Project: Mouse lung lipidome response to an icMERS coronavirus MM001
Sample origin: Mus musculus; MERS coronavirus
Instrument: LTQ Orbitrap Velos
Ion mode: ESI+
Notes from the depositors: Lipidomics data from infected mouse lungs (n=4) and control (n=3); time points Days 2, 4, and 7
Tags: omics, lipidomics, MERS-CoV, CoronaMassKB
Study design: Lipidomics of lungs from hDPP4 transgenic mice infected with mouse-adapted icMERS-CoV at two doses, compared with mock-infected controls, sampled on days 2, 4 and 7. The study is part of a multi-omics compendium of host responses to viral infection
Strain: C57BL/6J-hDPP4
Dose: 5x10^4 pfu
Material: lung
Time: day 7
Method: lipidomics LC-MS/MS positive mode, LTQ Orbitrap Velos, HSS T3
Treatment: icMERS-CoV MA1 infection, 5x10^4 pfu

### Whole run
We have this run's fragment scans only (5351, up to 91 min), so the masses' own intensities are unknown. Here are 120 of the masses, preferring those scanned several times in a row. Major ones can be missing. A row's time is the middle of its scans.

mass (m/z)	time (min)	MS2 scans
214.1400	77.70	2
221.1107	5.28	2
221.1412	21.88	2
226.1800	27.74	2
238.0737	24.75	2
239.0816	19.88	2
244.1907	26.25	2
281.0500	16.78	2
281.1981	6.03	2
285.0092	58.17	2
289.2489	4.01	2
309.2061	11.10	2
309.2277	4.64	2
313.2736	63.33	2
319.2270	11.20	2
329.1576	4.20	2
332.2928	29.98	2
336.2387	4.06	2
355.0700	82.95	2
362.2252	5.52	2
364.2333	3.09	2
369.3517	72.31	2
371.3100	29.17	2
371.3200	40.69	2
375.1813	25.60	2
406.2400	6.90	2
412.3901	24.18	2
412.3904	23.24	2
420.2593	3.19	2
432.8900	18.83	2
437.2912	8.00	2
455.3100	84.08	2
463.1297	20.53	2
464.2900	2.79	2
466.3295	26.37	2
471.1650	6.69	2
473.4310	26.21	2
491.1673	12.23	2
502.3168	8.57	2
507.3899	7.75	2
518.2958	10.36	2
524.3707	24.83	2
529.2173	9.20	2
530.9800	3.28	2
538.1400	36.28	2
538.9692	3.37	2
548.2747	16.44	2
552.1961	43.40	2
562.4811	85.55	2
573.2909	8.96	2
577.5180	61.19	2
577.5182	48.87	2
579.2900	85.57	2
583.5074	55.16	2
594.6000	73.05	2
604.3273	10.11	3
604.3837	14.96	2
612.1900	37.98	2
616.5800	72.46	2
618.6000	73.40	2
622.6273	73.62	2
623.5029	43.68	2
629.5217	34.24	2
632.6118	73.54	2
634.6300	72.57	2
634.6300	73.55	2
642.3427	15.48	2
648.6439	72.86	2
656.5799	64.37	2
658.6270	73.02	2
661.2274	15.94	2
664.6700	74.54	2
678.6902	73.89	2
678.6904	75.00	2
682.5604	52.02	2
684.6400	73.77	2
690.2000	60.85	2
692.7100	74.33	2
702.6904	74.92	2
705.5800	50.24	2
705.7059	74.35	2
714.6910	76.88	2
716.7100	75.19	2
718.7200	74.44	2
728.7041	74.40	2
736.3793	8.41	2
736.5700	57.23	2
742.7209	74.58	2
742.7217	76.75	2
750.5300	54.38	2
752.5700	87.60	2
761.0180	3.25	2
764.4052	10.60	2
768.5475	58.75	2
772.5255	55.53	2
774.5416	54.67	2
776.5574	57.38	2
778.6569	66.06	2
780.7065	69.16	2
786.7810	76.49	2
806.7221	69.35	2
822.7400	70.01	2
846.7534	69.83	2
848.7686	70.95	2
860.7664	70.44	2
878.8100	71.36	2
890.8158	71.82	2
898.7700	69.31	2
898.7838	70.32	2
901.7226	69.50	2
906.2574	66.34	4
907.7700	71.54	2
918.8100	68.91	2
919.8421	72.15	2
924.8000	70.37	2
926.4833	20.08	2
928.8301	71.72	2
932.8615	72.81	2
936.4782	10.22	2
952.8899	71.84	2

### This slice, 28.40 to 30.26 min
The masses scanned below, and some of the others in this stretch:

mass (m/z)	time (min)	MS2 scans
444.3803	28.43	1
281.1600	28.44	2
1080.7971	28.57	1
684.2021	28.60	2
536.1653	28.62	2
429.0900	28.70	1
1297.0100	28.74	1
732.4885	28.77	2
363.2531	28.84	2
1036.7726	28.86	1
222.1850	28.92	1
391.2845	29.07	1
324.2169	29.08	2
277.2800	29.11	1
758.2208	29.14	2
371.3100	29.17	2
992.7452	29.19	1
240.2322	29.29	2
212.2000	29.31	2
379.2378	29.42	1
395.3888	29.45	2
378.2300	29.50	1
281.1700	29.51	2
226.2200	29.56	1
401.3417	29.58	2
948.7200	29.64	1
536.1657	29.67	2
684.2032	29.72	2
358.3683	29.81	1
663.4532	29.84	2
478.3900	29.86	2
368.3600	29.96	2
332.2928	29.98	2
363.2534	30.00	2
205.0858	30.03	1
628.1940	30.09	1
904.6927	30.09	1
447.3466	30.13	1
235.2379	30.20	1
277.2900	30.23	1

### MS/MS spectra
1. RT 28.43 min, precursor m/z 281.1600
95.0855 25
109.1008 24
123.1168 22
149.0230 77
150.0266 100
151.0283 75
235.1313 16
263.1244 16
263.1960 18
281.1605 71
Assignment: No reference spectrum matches. No confident formula.

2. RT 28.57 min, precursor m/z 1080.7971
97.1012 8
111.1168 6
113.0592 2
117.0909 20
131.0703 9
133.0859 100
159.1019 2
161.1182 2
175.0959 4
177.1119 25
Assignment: C54H114NO19+; most likely C54H110O19 as [M+NH4]+. No structure assigned. Confidence 0.89. Class: Organooxygen compounds.
Peak formulas, by exact mass: 97.1012 C7H13+; 111.1168 C8H15+; 117.0909 C6H13O2+; 131.0703 C6H11O3+; 133.0859 C6H13O3+; 177.1119 C8H17O4+
Chance of each structure for C54H110O19 [M+NH4]+: CCCCCCCCCCCCCCCCCCOCCOCCOCCOCCOCCOCCOCCOCCOCCOCCOCCOCCOCCOCCOCCOCCOCCOCCO 0.50; not listed 0.50

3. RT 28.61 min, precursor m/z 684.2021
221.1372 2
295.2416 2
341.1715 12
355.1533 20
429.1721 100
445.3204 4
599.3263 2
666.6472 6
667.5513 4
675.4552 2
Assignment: Reads as siloxane background ion. This scan alone may not settle the call. Confidence 0.93.

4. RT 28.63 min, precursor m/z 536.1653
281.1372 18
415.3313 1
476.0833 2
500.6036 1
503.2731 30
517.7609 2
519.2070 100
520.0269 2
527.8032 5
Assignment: Reads as siloxane background ion. This scan alone may not settle the call. Confidence 0.93.

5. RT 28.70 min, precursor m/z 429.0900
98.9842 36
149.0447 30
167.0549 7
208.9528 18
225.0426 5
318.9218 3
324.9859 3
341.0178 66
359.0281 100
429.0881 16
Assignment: Reads as siloxane background ion. Confidence 0.95.

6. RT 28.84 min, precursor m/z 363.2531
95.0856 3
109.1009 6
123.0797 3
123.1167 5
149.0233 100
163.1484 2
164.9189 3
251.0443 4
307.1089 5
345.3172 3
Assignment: C22H35O4+; most likely C22H34O4 as [M+H]+. No structure assigned. Confidence 0.98. Class: Benzene and substituted derivatives.
Peak formulas, by exact mass: 109.1009 C8H13+; 123.1167 C9H15+; 149.0233 C8H5O3+
Chance of each structure for C22H34O4 [M+H]+: Diheptyl phthalate, CCCCCCCOC(=O)c1ccccc1C(=O)OCCCCCCC 0.09; 2-tetradecoxycarbonylbenzoic acid, CCCCCCCCCCCCCCOC(=O)c1ccccc1C(=O)O 0.05; Diisoheptyl phthalate, CC(C)CCCCOC(=O)c1ccccc1C(=O)OCCCCC(C)C 0.04; not listed 0.82

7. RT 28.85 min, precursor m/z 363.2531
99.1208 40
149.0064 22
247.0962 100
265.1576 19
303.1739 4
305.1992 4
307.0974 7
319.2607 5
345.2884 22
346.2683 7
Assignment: Ion formula C22H35O4+; adduct and structure open. This scan alone may not settle the call. Some main peaks are unassigned, so the spectrum may be mixed.

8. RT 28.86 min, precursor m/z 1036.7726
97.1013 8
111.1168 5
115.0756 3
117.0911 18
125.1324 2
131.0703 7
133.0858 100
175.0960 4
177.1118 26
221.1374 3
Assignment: C52H110NO18+; most likely C52H106O18 as [M+NH4]+. No structure assigned. Confidence 0.77.
Peak formulas, by exact mass: 97.1013 C7H13+; 111.1168 C8H15+; 117.0911 C6H13O2+; 131.0703 C6H11O3+; 133.0858 C6H13O3+; 175.0960 C8H15O4+; 177.1118 C8H17O4+
Chance of each structure for C52H106O18 [M+NH4]+: CCCCCCCCCCCCCCCCCCOCCOCCOCCOCCOCCOCCOCCOCCOCCOCCOCCOCCOCCOCCOCCOCCOCCO 0.48; not listed 0.52

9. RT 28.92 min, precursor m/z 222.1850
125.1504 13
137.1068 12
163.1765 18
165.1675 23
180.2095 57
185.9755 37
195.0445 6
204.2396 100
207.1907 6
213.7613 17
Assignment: Tentative composition C14H24NO+. Some main peaks are unassigned, so the spectrum may be mixed.

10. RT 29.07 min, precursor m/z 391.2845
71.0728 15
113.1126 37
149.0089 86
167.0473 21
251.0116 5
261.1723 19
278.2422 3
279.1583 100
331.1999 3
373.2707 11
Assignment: C24H39O4+; most likely C24H38O4 as [M+H]+. No structure assigned. Some main peaks are unassigned, so the spectrum may be mixed.

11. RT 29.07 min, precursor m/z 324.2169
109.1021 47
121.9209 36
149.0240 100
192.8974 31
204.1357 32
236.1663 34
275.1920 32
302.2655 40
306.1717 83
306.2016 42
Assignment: Tentative composition C18H30NO4+.

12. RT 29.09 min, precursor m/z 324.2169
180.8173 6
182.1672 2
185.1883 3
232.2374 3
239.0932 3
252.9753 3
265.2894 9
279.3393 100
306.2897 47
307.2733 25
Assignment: Tentative composition C18H30NO4+. This scan alone may not settle the call. Some main peaks are unassigned, so the spectrum may be mixed.

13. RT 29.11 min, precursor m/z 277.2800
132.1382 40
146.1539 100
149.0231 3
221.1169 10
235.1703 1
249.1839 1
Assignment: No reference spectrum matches. No confident formula.

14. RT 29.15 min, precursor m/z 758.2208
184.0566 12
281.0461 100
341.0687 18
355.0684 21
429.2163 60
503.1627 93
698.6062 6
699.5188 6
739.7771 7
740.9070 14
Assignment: Reads as siloxane background ion. This scan alone may not settle the call. Confidence 0.93.

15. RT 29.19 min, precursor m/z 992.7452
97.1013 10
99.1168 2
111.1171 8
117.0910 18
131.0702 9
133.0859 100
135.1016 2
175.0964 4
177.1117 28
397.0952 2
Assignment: C50H106NO17+; most likely C50H102O17 as [M+NH4]+. No structure assigned. Confidence 0.89.
Peak formulas, by exact mass: 97.1013 C7H13+; 111.1171 C8H15+; 117.0910 C6H13O2+; 131.0702 C6H11O3+; 133.0859 C6H13O3+; 177.1117 C8H17O4+
Chance of each structure for C50H102O17 [M+NH4]+: CCCCCCCCCCCCCCCCCCOCCOCCOCCOCCOCCOCCOCCOCCOCCOCCOCCOCCOCCOCCOCCOCCO 0.50; CC(C)CCCCCCCCCCCCCCCOCCOCCOCCOCCOCCOCCOCCOCCOCCOCCOCCOCCOCCOCCOCCOCCO 0.05; not listed 0.45

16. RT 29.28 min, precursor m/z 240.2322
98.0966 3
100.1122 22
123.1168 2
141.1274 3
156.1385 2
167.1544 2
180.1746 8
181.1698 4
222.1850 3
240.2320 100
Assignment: C15H30NO+; most likely C15H29NO as [M+H]+. No structure assigned. Confidence 0.92.
Peak formulas, by exact mass: 98.0966 C6H12N+; 100.1122 C6H14N+; 123.1168 C9H15+; 141.1274 C9H17O+ loss of C6H13N; 156.1385 C9H18NO+ loss of C6H12; 180.1746 C12H22N+ loss of C3H8O; 240.2320 C15H30NO+ precursor

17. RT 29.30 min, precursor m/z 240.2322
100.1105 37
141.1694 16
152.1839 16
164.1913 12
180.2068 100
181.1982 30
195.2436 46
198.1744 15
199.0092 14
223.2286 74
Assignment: Tentative composition C15H30NO+. Some main peaks are unassigned, so the spectrum may be mixed.

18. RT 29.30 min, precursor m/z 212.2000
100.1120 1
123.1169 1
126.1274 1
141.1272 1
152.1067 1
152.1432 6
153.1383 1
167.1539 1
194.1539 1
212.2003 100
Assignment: Tentative composition C13H26NO+. Confidence 0.77.
Peak formulas, by exact mass: 100.1120 C6H14N+; 123.1169 C9H15+ loss of C4H11NO; 126.1274 C8H16N+ loss of C5H10O; 141.1272 C9H17O+ loss of C4H9N; 152.1432 C10H18N+ loss of C3H8O; 212.2003 C13H26NO+ precursor

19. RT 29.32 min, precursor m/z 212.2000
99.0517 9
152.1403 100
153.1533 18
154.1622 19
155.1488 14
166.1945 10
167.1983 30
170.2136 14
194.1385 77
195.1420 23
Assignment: Tentative composition C13H26NO+. Some main peaks are unassigned, so the spectrum may be mixed.

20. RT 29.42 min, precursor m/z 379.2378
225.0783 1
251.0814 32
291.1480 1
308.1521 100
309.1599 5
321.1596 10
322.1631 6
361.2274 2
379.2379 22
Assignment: C24H31N2O2+; most likely C24H30N2O2 as [M+H]+. No structure assigned. Confidence 1.00. Class: Anthracenes.
Peak formulas, by exact mass: 251.0814 C15H11N2O2+; 308.1521 C19H20N2O2+•; 309.1599 C19H21N2O2+ loss of C5H10; 321.1596 C20H21N2O2+ loss of C4H10; 379.2379 C24H31N2O2+ precursor
Chance of each structure for C24H30N2O2 [M+H]+: 1,4-bis(pentylamino)anthracene-9,10-dione, CCCCCNc1ccc(NCCCCC)c2c1C(=O)c1ccccc1C2=O 0.48; 1,4-bis(3-methylbutylamino)anthracene-9,10-dione, CC(C)CCNc1ccc(NCCC(C)C)c2c1C(=O)c1ccccc1C2=O 0.05; 1,4-bis(2-methylbutylamino)anthracene-9,10-dione, CCC(C)CNc1ccc(NCC(C)CC)c2c1C(=O)c1ccccc1C2=O 0.04; 1,5-bis(pentylamino)anthracene-9,10-dione, CCCCCNc1cccc2c1C(=O)c1cccc(NCCCCC)c1C2=O 0.03; not listed 0.40

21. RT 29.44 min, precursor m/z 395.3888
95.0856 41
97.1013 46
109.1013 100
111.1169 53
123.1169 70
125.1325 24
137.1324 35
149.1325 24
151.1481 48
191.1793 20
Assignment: C26H51O2+; most likely C26H50O2 as [M+H]+. No structure assigned. Confidence 0.80.
Peak formulas, by exact mass: 95.0856 C7H11+; 97.1013 C7H13+; 109.1013 C8H13+; 111.1169 C8H15+; 123.1169 C9H15+; 125.1325 C9H17+; 137.1324 C10H17+; 149.1325 C11H17+; 151.1481 C11H19+; 191.1793 C14H23+

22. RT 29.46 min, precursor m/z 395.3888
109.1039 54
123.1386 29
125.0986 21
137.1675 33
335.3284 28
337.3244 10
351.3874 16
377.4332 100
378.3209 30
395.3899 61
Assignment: Ion formula C26H51O2+; adduct and structure open. This scan alone may not settle the call. Some main peaks are unassigned, so the spectrum may be mixed.

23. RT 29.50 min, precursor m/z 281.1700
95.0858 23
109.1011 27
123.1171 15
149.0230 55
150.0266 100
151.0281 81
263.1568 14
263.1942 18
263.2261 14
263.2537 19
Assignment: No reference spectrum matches. No confident formula. By mass alone: 123.1171 C9H15+, 109.1011 C8H13+, 95.0858 C7H11+.

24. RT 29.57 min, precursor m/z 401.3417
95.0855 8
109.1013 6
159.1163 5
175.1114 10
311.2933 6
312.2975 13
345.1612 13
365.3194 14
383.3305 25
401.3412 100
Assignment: C27H45O2+; most likely C27H44O2 as [M+H]+. No structure assigned. Confidence 0.85.
Peak formulas, by exact mass: 95.0855 C7H11+; 109.1013 C8H13+; 159.1163 C12H15+; 175.1114 C12H15O+; 311.2933 C20H39O2+ loss of C7H6; 365.3194 C27H41+ loss of 2 H2O; 383.3305 C27H43O+ loss of H2O; 401.3412 C27H45O2+ precursor
Chance of each structure for C27H44O2 [M+H]+: 7-Oxocholesterol, CC(C)CCCC(C)C1CCC2C3C(=O)C=C4CC(O)CCC4(C)C3CCC12C 0.27; 7-Dehydrocholesterol 5,6-oxide, CC(C)CCCC(C)C1CCC2C3=CC4OC45CC(O)CCC5(C)C3CCC21C 0.14; CC(C)CCCC(C)C1CCC2C3CCC45OC4C(=O)CCC5(C)C3CCC12C 0.12; 5alpha-Cholestane-3,6-dione, CC(C)CCCC(C)C1CCC2C3CC(=O)C4CC(=O)CCC4(C)C3CCC12C 0.09; CC1=C(C=CC2=CCCC3(C)C2CCC3C(C)CCCC(C)C)CC(O)CC1O 0.08; not listed 0.30

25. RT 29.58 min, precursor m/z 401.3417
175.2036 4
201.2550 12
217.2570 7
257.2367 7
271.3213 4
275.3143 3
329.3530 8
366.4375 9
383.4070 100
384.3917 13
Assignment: Ion formula C27H45O2+; adduct and structure open. This scan alone may not settle the call. Some main peaks are unassigned, so the spectrum may be mixed.

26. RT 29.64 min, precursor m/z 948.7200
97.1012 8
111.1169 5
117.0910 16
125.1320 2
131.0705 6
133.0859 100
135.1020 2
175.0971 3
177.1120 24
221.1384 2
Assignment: [M+NH4]+ of C48H98O16; a weak lead is CCCCCCCCCCCCCCCCCCOCCOCCOCCOCCOCCOCCOCCOCCOCCOCCOCCOCCOCCOCCOCCO or something close to it. Confidence 0.62. Class: Organooxygen compounds.
Peak formulas, by exact mass: 97.1012 C7H13+; 111.1169 C8H15+; 117.0910 C6H13O2+; 131.0705 C6H11O3+; 133.0859 C6H13O3+; 177.1120 C8H17O4+

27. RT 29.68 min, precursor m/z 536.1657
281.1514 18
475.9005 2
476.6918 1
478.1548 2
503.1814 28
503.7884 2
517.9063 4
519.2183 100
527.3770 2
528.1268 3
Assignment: Reads as siloxane background ion. This scan alone may not settle the call. Confidence 0.93.

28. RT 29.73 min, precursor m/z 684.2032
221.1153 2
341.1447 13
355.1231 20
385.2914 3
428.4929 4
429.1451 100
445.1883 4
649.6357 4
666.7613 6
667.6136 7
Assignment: Reads as siloxane background ion. This scan alone may not settle the call. Confidence 0.93.

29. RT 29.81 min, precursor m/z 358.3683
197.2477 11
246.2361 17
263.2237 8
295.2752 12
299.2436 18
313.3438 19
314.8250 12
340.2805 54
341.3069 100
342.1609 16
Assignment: Tentative composition C22H48NO2+.

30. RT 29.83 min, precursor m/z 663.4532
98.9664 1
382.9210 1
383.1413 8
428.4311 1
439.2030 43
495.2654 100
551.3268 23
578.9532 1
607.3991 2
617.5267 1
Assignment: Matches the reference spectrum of Tris(2,4-di-tert-butylphenyl)phosphate. Formula C42H63O4P, ion [M+H]+, structure CC(C)(C)c1ccc(OP(=O)(Oc2ccc(C(C)(C)C)cc2C(C)(C)C)Oc2ccc(C(C)(C)C)cc2C(C)(C)C)c(C(C)(C)C)c1. Class: Organic phosphoric acids and derivatives.
Peak formulas, by exact mass: 383.1413 C22H24O4P+; 439.2030 C26H32O4P+; 495.2654 C30H40O4P+; 551.3268 C34H48O4P+

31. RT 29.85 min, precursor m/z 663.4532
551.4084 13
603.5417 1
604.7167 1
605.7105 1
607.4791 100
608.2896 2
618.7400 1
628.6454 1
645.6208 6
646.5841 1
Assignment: Ion formula C42H64O4P+; adduct and structure open. This scan alone may not settle the call. Some main peaks are unassigned, so the spectrum may be mixed.

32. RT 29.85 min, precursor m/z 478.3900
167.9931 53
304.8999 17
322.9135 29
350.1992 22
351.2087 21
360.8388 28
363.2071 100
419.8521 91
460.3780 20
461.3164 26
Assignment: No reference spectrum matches. No confident formula. Losses from the precursor: H2O to 460.3780.

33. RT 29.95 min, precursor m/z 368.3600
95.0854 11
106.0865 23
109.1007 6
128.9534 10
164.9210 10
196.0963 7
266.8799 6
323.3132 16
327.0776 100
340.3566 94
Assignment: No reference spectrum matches. No confident formula. By mass alone: 109.1007 C8H13+, 106.0865 C4H12NO2+, 95.0854 C7H11+.

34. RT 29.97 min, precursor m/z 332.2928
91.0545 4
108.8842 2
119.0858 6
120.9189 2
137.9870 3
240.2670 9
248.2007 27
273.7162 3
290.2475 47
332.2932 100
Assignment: Tentative composition C22H38NO+. Confidence 0.67.
Peak formulas, by exact mass: 91.0545 C7H7+; 119.0858 C9H11+; 240.2670 C16H34N+ loss of C6H4O; 248.2007 C16H26NO+ loss of C6H12; 290.2475 C19H32NO+ loss of C3H6; 332.2932 C22H38NO+ precursor

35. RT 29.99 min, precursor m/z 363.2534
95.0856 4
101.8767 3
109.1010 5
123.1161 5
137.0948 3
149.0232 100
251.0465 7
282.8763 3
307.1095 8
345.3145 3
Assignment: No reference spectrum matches. Candidate ion formulas, none certain: C22H35O4+ 0.61. If right, neutral C22H34O4, [M+H]+. If C22H35O4+: peaks explained: 149.0232 C8H5O3+, 123.1161 C9H15+, 109.1010 C8H13+, 95.0856 C7H11+.

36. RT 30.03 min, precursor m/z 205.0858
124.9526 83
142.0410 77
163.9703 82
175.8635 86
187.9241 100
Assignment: Tentative composition C12H13O3+.

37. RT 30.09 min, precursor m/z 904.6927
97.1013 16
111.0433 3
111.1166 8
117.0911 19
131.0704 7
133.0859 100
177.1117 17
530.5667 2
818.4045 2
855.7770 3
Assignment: [M+NH4]+ of C46H94O15; a weak lead is CCCCCCCCCCCCCCCCCCOCCOCCOCCOCCOCCOCCOCCOCCOCCOCCOCCOCCOCCOCCO or something close to it. Confidence 0.59.
Peak formulas, by exact mass: 97.1013 C7H13+; 111.1166 C8H15+; 117.0911 C6H13O2+; 131.0704 C6H11O3+; 133.0859 C6H13O3+; 177.1117 C8H17O4+

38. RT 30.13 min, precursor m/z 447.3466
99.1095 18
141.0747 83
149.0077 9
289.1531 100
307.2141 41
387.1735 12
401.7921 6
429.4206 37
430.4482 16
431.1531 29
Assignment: Tentative composition C28H47O4+. Some main peaks are unassigned, so the spectrum may be mixed.

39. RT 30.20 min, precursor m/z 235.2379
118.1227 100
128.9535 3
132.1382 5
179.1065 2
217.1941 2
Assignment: Ion formula C12H31N2O2+; adduct and structure open. Confidence 0.97.
Peak formulas, by exact mass: 118.1227 C6H16NO+; 132.1382 C7H18NO+

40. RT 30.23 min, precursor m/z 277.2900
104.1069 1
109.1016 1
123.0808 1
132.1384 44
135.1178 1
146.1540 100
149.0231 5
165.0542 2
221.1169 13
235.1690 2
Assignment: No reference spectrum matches. No confident formula.

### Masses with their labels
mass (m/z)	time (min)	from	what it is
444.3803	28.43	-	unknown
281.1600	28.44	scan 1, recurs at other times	unknown (perhaps background, or a peak's tail)
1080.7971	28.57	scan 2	probably C54H110O19 [M+NH4]+, in a PEG-type series, so probably a contaminant
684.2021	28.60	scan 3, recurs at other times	probably a siloxane background ion (perhaps background, or a peak's tail)
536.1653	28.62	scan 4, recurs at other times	probably a siloxane background ion (perhaps background, or a peak's tail)
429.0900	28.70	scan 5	probably a siloxane background ion
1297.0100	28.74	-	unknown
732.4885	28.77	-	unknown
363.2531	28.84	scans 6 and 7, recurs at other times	probably C22H34O4 [M+H]+ (perhaps background, or a peak's tail)
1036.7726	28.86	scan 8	probably C52H106O18 [M+NH4]+, in a PEG-type series, so probably a contaminant
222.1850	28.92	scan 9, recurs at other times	tentatively C14H24NO+ (the spectrum may be mixed) (perhaps background, or a peak's tail)
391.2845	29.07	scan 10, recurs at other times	probably C24H38O4 [M+H]+ (the spectrum may be mixed) (perhaps background, or a peak's tail)
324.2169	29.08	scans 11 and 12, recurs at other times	tentatively C18H30NO4+ (perhaps background, or a peak's tail)
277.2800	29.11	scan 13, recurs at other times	unknown (perhaps background, or a peak's tail)
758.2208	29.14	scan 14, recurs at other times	probably a siloxane background ion (perhaps background, or a peak's tail)
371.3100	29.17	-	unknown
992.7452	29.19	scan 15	probably C50H102O17 [M+NH4]+, in a PEG-type series, so probably a contaminant
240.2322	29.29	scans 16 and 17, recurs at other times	probably C15H29NO [M+H]+ (perhaps background, or a peak's tail)
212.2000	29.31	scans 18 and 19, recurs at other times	tentatively C13H26NO+ (perhaps background, or a peak's tail)
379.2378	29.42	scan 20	probably C24H30N2O2 [M+H]+
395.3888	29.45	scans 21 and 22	probably C26H50O2 [M+H]+
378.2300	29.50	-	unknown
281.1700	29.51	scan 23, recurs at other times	unknown (perhaps background, or a peak's tail)
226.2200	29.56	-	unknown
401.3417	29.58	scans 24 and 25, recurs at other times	probably C27H44O2 [M+H]+ (perhaps background, or a peak's tail)
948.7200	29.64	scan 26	tentatively CCCCCCCCCCCCCCCCCCOCCOCCOCCOCCOCCOCCOCCOCCOCCOCCOCCOCCOCCOCCOCCO or an isomer, C48H98O16 [M+NH4]+, usually a lab contaminant
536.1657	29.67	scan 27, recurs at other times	probably a siloxane background ion (perhaps background, or a peak's tail)
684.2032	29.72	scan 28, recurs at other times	probably a siloxane background ion (perhaps background, or a peak's tail)
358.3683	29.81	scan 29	tentatively C22H48NO2+
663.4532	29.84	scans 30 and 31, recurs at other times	putatively Tris(2,4-di-tert-butylphenyl)phosphate, C42H63O4P [M+H]+, usually a lab contaminant (perhaps background, or a peak's tail)
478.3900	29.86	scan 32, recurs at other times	unknown (perhaps background, or a peak's tail)
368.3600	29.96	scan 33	unknown
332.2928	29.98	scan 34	tentatively C22H38NO+
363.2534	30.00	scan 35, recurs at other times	unknown (perhaps background, or a peak's tail)
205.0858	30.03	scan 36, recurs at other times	tentatively C12H13O3+ (perhaps background, or a peak's tail)
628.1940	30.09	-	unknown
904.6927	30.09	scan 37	tentatively CCCCCCCCCCCCCCCCCCOCCOCCOCCOCCOCCOCCOCCOCCOCCOCCOCCOCCOCCOCCO or an isomer, C46H94O15 [M+NH4]+, usually a lab contaminant
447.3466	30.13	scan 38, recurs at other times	tentatively C28H47O4+ (the spectrum may be mixed) (perhaps background, or a peak's tail)
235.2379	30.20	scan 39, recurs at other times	C12H31N2O2+ (perhaps background, or a peak's tail)
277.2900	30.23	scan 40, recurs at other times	unknown (perhaps background, or a peak's tail)